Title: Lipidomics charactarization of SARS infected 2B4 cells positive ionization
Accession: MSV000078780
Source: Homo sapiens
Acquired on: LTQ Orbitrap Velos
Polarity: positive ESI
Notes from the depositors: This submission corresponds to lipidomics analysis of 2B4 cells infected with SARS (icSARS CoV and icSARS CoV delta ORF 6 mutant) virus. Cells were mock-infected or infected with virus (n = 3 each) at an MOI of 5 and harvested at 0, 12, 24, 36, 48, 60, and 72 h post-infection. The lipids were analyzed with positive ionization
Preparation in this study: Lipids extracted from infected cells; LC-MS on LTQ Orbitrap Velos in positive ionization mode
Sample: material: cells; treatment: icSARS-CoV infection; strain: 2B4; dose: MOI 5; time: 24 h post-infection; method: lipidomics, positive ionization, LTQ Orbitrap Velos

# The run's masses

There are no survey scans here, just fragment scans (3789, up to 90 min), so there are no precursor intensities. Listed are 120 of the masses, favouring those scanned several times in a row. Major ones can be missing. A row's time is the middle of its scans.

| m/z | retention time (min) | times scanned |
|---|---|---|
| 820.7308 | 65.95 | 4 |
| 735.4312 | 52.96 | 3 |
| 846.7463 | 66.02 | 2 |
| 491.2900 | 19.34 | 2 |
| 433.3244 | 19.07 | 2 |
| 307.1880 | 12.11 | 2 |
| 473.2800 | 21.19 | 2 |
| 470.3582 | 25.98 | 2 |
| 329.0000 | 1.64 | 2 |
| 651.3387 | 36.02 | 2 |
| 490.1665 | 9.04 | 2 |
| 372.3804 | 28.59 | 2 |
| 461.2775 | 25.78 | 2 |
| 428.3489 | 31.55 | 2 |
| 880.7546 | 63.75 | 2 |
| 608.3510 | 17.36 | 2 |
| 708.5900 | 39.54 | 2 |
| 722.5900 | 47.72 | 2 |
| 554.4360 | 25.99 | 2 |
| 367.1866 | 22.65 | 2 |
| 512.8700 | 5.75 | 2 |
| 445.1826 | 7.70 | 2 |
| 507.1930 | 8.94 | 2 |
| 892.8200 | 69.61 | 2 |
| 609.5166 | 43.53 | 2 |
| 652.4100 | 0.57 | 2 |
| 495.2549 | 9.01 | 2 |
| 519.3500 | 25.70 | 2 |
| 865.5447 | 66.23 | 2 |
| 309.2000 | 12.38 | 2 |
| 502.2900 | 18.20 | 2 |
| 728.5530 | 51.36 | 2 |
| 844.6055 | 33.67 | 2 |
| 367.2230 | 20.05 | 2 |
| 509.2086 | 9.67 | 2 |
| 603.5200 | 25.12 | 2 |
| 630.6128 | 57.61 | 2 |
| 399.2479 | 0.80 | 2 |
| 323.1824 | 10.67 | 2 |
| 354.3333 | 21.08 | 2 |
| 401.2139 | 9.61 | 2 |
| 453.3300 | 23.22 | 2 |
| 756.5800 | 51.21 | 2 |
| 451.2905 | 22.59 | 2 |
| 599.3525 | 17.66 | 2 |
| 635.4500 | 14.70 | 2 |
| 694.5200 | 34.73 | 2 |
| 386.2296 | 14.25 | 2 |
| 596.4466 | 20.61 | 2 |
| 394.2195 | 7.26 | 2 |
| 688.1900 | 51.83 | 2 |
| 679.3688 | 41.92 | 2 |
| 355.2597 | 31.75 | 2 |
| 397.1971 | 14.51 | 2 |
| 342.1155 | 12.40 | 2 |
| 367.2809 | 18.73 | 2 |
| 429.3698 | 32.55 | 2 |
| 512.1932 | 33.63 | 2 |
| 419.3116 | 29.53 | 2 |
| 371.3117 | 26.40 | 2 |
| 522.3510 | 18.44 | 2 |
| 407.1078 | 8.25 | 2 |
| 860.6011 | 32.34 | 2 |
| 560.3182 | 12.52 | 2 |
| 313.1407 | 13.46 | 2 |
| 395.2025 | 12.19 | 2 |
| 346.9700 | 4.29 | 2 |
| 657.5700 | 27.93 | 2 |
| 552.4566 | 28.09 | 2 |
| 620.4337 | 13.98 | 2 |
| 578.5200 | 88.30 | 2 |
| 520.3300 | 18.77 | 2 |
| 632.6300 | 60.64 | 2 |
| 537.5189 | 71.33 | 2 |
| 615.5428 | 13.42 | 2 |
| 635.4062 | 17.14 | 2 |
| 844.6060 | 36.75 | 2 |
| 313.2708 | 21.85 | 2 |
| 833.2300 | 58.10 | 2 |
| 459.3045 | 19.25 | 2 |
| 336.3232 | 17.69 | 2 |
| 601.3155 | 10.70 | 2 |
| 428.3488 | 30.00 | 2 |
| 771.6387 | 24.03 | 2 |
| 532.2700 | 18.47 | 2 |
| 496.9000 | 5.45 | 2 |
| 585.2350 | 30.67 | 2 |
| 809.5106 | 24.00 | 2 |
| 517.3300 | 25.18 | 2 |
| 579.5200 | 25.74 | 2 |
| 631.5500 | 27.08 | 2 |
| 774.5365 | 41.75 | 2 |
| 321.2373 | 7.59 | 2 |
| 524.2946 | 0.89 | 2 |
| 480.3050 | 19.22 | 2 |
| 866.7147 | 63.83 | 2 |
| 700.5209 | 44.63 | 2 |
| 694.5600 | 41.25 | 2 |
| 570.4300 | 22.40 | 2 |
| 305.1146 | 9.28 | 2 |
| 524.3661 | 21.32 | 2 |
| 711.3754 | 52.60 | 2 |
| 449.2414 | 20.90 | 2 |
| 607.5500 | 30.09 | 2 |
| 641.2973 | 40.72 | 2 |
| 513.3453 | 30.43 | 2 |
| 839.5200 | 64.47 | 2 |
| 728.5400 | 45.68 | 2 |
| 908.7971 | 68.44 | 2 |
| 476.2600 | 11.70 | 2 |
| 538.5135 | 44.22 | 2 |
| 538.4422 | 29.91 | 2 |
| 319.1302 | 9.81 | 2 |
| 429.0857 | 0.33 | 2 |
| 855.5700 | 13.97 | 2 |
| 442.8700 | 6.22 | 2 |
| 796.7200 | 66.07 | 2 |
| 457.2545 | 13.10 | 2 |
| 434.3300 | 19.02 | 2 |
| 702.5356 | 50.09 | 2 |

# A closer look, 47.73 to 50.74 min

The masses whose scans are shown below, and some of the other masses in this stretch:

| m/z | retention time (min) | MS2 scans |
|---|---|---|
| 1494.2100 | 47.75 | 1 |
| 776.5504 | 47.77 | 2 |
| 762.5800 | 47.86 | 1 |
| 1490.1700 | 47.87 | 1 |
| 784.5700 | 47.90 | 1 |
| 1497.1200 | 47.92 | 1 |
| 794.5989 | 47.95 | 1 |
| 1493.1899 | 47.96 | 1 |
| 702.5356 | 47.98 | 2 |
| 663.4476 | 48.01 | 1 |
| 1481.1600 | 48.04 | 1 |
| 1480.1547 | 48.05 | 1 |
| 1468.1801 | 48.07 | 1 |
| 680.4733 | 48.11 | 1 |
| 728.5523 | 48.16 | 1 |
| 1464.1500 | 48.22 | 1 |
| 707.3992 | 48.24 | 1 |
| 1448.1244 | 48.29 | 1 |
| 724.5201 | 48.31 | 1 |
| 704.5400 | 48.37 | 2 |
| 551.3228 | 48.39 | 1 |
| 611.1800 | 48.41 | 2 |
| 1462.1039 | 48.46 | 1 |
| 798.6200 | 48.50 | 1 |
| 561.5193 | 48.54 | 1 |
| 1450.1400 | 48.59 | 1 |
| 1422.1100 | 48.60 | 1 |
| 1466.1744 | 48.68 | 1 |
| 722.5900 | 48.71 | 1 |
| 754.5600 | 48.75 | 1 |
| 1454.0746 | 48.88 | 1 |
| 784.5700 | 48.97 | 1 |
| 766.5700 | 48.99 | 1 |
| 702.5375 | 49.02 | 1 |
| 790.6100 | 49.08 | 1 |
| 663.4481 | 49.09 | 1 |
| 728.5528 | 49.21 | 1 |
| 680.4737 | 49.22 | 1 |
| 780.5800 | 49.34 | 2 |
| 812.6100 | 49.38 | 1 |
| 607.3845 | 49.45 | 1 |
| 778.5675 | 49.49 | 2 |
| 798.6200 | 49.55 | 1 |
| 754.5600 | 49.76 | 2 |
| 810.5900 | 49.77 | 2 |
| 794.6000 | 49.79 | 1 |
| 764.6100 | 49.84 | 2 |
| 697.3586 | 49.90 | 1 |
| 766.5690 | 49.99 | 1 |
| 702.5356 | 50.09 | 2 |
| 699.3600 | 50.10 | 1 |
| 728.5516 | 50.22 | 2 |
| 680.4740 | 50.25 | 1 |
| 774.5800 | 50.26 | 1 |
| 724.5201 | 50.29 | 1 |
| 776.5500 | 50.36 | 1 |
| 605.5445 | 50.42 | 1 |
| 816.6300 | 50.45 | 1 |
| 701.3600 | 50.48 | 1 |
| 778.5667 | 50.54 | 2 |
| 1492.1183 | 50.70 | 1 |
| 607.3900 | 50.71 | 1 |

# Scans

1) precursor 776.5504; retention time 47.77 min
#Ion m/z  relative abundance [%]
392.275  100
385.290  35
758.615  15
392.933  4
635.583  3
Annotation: The ion is C45H79NO7P+. This scan alone may not settle the call.

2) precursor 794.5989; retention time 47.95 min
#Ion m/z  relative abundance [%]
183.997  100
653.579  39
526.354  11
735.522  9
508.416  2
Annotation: Ion formula probably C46H85NO7P+. This scan alone may not settle the call. Much of the strong signal is not assigned to this ion.

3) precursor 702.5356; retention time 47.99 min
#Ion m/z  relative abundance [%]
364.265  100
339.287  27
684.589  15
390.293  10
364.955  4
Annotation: Ion formula probably C39H77NO7P+.

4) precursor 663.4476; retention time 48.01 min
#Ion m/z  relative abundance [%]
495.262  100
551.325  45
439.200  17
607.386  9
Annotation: [M+H]+ of C42H63O4P; probably Tris(2,4-di-tert-butylphenyl)phosphate, CC(C)(C)c1ccc(OP(=O)(Oc2ccc(C(C)(C)C)cc2C(C)(C)C)Oc2ccc(C(C)(C)C)cc2C(C)(C)C)c(C(C)(C)C)c1 or a near isomer. Estimated probability 0.75. Class: Organic phosphoric acids and derivatives.
Assigned peaks:
439.200 = C26H32O4P+
495.262 = C30H40O4P+ loss of C12H24
551.325 = C34H48O4P+ loss of C8H16
607.386 = C38H56O4P+ loss of C4H8
Ranked candidates for C42H63O4P [M+H]+:
Tris(2,4-di-tert-butylphenyl)phosphate, CC(C)(C)c1ccc(OP(=O)(Oc2ccc(C(C)(C)C)cc2C(C)(C)C)Oc2ccc(C(C)(C)C)cc2C(C)(C)C)c(C(C)(C)C)c1 (40%)
tris(3,5-ditert-butylphenyl) phosphate, CC(C)(C)c1cc(OP(=O)(Oc2cc(C(C)(C)C)cc(C(C)(C)C)c2)Oc2cc(C(C)(C)C)cc(C(C)(C)C)c2)cc(C(C)(C)C)c1 (4%)
something else (56%)

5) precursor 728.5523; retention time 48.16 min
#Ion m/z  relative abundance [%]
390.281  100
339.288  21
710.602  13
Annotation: The ion is C41H79NO7P+.

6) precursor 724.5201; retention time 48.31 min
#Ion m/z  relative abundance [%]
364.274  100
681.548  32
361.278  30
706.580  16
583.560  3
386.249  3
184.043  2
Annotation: Likely formula C41H74NO7P ([M+H]+, ion C41H75NO7P+). Estimated probability 0.80. Class: Glycerophospholipids. This scan alone may not settle the call.

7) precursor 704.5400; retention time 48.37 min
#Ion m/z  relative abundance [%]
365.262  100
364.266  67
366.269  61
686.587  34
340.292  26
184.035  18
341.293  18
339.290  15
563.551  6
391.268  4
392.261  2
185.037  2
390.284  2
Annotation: Ion formula probably C42H74NO7+. This scan alone may not settle the call. Much of the strong signal is not assigned to this ion.

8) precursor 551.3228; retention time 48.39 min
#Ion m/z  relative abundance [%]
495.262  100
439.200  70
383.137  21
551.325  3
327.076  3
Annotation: Likely formula C34H47O4P ([M+H]+, ion C34H48O4P+). Estimated probability 0.75.
Assigned peaks:
383.137 = C22H24O4P+ loss of C12H24
439.200 = C26H32O4P+ loss of C8H16
495.262 = C30H40O4P+ loss of C4H8
551.325 = C34H48O4P+ precursor
Ranked candidates for C34H47O4P [M+H]+:
bis(2,4-ditert-butylphenyl) phenyl phosphate, CC(C)(C)c1ccc(OP(=O)(Oc2ccccc2)Oc2ccc(C(C)(C)C)cc2C(C)(C)C)c(C(C)(C)C)c1 (14%)
CC(C)(C)c1ccc(OP(=O)(Oc2ccc(C(C)(C)C)cc2)Oc2ccc(C(C)(C)C)cc2C(C)(C)C)cc1 (in silico) (3%)
something else (83%)

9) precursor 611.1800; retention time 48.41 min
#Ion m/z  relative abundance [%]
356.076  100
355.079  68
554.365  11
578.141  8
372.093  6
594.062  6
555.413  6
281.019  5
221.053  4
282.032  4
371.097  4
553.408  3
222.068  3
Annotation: Likely siloxane background ion. This scan alone may not settle the call. Estimated probability 0.93.

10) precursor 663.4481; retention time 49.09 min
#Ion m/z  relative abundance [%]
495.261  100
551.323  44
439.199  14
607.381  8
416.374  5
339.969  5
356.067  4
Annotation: [M+H]+ of C42H63O4P; probably Tris(2,4-di-tert-butylphenyl)phosphate, CC(C)(C)c1ccc(OP(=O)(Oc2ccc(C(C)(C)C)cc2C(C)(C)C)Oc2ccc(C(C)(C)C)cc2C(C)(C)C)c(C(C)(C)C)c1 or a near isomer. Estimated probability 0.75. Class: Organic phosphoric acids and derivatives.
Assigned peaks:
439.199 = C26H32O4P+
495.261 = C30H40O4P+ loss of C12H24
551.323 = C34H48O4P+ loss of C8H16
Ranked candidates for C42H63O4P [M+H]+:
Tris(2,4-di-tert-butylphenyl)phosphate, CC(C)(C)c1ccc(OP(=O)(Oc2ccc(C(C)(C)C)cc2C(C)(C)C)Oc2ccc(C(C)(C)C)cc2C(C)(C)C)c(C(C)(C)C)c1 (40%)
tris(3,5-ditert-butylphenyl) phosphate, CC(C)(C)c1cc(OP(=O)(Oc2cc(C(C)(C)C)cc(C(C)(C)C)c2)Oc2cc(C(C)(C)C)cc(C(C)(C)C)c2)cc(C(C)(C)C)c1 (4%)
something else (56%)

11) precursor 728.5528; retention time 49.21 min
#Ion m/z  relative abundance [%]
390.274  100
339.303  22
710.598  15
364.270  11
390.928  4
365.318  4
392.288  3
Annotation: Ion formula probably C41H79NO7P+. Estimated probability 0.72. Class: Glycerophospholipids.
Assigned peaks:
339.303 = C25H39+
390.274 = C20H41NO4P+

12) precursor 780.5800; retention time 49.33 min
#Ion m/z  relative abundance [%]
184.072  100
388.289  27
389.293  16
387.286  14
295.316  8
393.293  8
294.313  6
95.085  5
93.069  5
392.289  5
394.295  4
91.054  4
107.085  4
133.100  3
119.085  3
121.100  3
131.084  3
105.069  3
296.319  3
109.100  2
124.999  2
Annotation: Precursor ion composition C45H83NO7P+; no structure assigned.
Assigned peaks:
91.054 = C7H7+
93.069 = C7H9+
95.085 = C7H11+
184.072 = C5H15NO4P+
294.313 = C20H40N+
387.286 = C25H39O3+
392.289 = C20H43NO4P+

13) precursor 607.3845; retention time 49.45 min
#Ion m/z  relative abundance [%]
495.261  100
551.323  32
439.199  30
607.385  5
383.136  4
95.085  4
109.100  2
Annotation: Likely formula C38H55O4P ([M+H]+, ion C38H56O4P+). Estimated probability 0.87. Class: Organic phosphoric acids and derivatives.
Assigned peaks:
383.136 = C22H24O4P+
439.199 = C26H32O4P+ loss of C12H24
495.261 = C30H40O4P+ loss of C8H16
551.323 = C34H48O4P+ loss of C4H8
607.385 = C38H56O4P+ precursor
Ranked candidates for C38H55O4P [M+H]+:
CC(C)(C)c1ccc(OP(=O)(Oc2ccc(C(C)(C)C)cc2C(C)(C)C)Oc2ccc(C(C)(C)C)cc2C(C)(C)C)cc1 (in silico) (16%)
(2-tert-butylphenyl) bis(2,4-ditert-butylphenyl) phosphate, CC(C)(C)c1ccc(OP(=O)(Oc2ccccc2C(C)(C)C)Oc2ccc(C(C)(C)C)cc2C(C)(C)C)c(C(C)(C)C)c1 (4%)
something else (80%)

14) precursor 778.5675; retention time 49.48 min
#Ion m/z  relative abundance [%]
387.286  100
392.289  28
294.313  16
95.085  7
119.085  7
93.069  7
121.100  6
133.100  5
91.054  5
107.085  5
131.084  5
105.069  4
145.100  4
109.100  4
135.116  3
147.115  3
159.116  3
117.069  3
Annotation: The ion is C45H81NO7P+. Estimated probability 1.00. Class: Glycerophospholipids.
Assigned peaks:
91.054 = C7H7+
93.069 = C7H9+
95.085 = C7H11+
105.069 = C8H9+
107.085 = C8H11+
119.085 = C9H11+
121.100 = C9H13+
131.084 = C10H11+
133.100 = C10H13+
294.313 = C20H40N+
387.286 = C25H39O3+
392.289 = C20H43NO4P+

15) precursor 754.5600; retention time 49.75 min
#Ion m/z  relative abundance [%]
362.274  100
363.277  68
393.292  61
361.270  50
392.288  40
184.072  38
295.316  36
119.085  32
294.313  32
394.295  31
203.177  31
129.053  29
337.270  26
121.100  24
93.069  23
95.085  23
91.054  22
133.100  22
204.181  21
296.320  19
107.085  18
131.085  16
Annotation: Small ions: 133.100 C10H13+, 131.085 C10H11+, 129.053 C6H9O3+, 121.100 C9H13+, 119.085 C9H11+, 107.085 C8H11+, 95.085 C7H11+, 93.069 C7H9+, 91.054 C7H7+. Commonly read as 91.054 (benzyl or tropylium), though other structures fit. No confident formula. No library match.

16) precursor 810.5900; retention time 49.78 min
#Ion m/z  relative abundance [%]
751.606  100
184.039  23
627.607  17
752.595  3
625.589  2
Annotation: The ion is C46H85NO8P+. This scan alone may not settle the call.

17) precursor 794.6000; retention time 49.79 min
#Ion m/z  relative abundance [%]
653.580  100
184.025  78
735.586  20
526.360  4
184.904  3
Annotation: Ion formula probably C46H85NO7P+. Estimated probability 0.64.
Assigned peaks:
526.360 = C29H53NO5P+
653.580 = C44H77O3+ loss of C2H8NO4P
735.586 = C44H82NO5P+•

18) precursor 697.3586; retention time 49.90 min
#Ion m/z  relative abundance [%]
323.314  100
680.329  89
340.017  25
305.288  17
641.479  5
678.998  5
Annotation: Candidate ion formulas, none certain: C37H53N4O7S+, score 0.11. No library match.

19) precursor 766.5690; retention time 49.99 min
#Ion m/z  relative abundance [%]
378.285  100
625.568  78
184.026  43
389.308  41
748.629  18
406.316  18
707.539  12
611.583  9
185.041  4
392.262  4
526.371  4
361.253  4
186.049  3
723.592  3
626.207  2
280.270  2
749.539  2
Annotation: The ion is C44H81NO7P+. Estimated probability 0.92. Class: Glycerophospholipids. This scan alone may not settle the call.

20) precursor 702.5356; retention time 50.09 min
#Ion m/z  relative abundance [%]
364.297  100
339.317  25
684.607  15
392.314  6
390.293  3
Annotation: Likely formula C39H76NO7P ([M+H]+, ion C39H77NO7P+). Estimated probability 0.92. Class: Glycerophospholipids. This scan alone may not settle the call.
Assigned peaks:
364.297 = C26H38N+
392.314 = C24H42NO3+

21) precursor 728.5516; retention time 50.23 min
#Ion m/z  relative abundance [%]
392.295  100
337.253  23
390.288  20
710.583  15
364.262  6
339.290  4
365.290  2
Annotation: Ion formula probably C41H79NO7P+.

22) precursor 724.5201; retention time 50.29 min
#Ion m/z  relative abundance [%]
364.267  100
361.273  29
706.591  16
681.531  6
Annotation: Ion formula probably C41H75NO7P+.

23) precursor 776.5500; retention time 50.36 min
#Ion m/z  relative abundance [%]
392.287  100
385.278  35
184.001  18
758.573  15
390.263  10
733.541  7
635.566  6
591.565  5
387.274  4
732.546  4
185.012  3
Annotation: The ion is C45H79NO7P+.

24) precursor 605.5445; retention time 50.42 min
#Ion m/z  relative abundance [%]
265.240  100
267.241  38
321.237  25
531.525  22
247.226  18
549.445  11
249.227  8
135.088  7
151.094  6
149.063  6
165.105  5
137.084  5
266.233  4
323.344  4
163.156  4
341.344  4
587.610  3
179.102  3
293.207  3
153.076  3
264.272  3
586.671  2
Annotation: The ion is C39H73O4+. This scan alone may not settle the call.

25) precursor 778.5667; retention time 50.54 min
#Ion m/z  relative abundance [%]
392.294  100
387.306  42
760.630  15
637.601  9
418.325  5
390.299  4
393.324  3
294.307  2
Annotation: The ion is C45H81NO7P+. This scan alone may not settle the call.

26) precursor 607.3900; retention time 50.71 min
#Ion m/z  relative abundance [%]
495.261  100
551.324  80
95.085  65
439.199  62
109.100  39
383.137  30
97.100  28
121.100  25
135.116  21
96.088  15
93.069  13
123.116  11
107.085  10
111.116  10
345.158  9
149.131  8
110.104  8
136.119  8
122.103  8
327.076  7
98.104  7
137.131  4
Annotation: Small ions: 149.131 C11H17+, 135.116 C10H15+, 123.116 C9H15+, 121.100 C9H13+, 111.116 C8H15+, 109.100 C8H13+, 107.085 C8H11+, 97.100 C7H13+, 95.085 C7H11+, 93.069 C7H9+. No confident formula. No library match.

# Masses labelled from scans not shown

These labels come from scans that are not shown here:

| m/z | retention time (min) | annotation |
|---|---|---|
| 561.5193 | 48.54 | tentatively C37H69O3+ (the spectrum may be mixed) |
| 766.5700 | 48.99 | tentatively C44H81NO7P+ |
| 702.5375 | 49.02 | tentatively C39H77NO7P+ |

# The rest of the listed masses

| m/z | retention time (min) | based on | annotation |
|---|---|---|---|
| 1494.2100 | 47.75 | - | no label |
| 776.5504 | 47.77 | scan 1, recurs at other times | probably C45H79NO7P+ (perhaps background, or a peak's tail) |
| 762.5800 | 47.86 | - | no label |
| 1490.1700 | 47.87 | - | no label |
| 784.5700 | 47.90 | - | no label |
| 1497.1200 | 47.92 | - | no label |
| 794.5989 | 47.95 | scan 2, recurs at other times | tentatively C46H85NO7P+ (the spectrum may be mixed) (perhaps background, or a peak's tail) |
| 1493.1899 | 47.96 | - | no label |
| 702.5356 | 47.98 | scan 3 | tentatively C39H77NO7P+ |
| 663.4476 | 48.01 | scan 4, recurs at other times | likely Tris(2,4-di-tert-butylphenyl)phosphate or an isomer, C42H63O4P [M+H]+, usually a lab contaminant (perhaps background, or a peak's tail) |
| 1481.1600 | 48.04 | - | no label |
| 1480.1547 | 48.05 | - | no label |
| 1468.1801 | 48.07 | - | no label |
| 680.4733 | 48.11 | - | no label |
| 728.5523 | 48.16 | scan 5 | probably C41H79NO7P+ |
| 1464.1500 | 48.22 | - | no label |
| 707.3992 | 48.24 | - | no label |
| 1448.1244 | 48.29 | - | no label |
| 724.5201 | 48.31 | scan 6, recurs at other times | probably C41H74NO7P [M+H]+ (perhaps background, or a peak's tail) |
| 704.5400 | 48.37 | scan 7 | tentatively C42H74NO7+ (the spectrum may be mixed) |
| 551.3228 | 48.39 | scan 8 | probably C34H47O4P [M+H]+ |
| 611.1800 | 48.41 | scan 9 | probably a siloxane background ion |
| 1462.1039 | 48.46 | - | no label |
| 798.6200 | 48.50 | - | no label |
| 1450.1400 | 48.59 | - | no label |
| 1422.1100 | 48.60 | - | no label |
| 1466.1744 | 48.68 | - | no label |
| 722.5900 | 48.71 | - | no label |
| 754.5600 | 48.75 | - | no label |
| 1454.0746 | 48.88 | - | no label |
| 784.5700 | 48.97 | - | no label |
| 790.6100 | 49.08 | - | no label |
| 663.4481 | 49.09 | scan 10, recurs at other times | likely Tris(2,4-di-tert-butylphenyl)phosphate or an isomer, C42H63O4P [M+H]+, usually a lab contaminant (perhaps background, or a peak's tail) |
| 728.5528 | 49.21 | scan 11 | tentatively C41H79NO7P+ |
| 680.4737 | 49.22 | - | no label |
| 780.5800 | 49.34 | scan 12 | C45H83NO7P+ |
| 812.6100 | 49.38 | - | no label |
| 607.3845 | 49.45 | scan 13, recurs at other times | probably C38H55O4P [M+H]+ (perhaps background, or a peak's tail) |
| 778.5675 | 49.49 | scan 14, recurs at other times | C45H81NO7P+ (perhaps background, or a peak's tail) |
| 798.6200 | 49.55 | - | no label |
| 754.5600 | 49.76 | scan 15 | no label |
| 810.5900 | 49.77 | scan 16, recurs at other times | probably C46H85NO8P+ (perhaps background, or a peak's tail) |
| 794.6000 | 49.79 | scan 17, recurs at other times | tentatively C46H85NO7P+ (perhaps background, or a peak's tail) |
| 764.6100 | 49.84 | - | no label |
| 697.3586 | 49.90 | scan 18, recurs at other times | no label (perhaps background, or a peak's tail) |
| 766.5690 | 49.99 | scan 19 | probably C44H81NO7P+ |
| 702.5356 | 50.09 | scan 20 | probably C39H76NO7P [M+H]+ |
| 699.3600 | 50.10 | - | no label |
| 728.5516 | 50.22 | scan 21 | tentatively C41H79NO7P+ |
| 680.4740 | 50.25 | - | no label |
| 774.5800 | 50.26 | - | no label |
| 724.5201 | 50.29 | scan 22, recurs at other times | tentatively C41H75NO7P+ (perhaps background, or a peak's tail) |
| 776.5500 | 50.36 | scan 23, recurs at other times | probably C45H79NO7P+ (perhaps background, or a peak's tail) |
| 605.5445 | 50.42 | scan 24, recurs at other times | probably C39H73O4+ (perhaps background, or a peak's tail) |
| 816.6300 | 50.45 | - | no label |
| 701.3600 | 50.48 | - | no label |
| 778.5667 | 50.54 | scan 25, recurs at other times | probably C45H81NO7P+ (perhaps background, or a peak's tail) |
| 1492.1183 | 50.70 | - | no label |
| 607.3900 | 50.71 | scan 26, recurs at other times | no label (perhaps background, or a peak's tail) |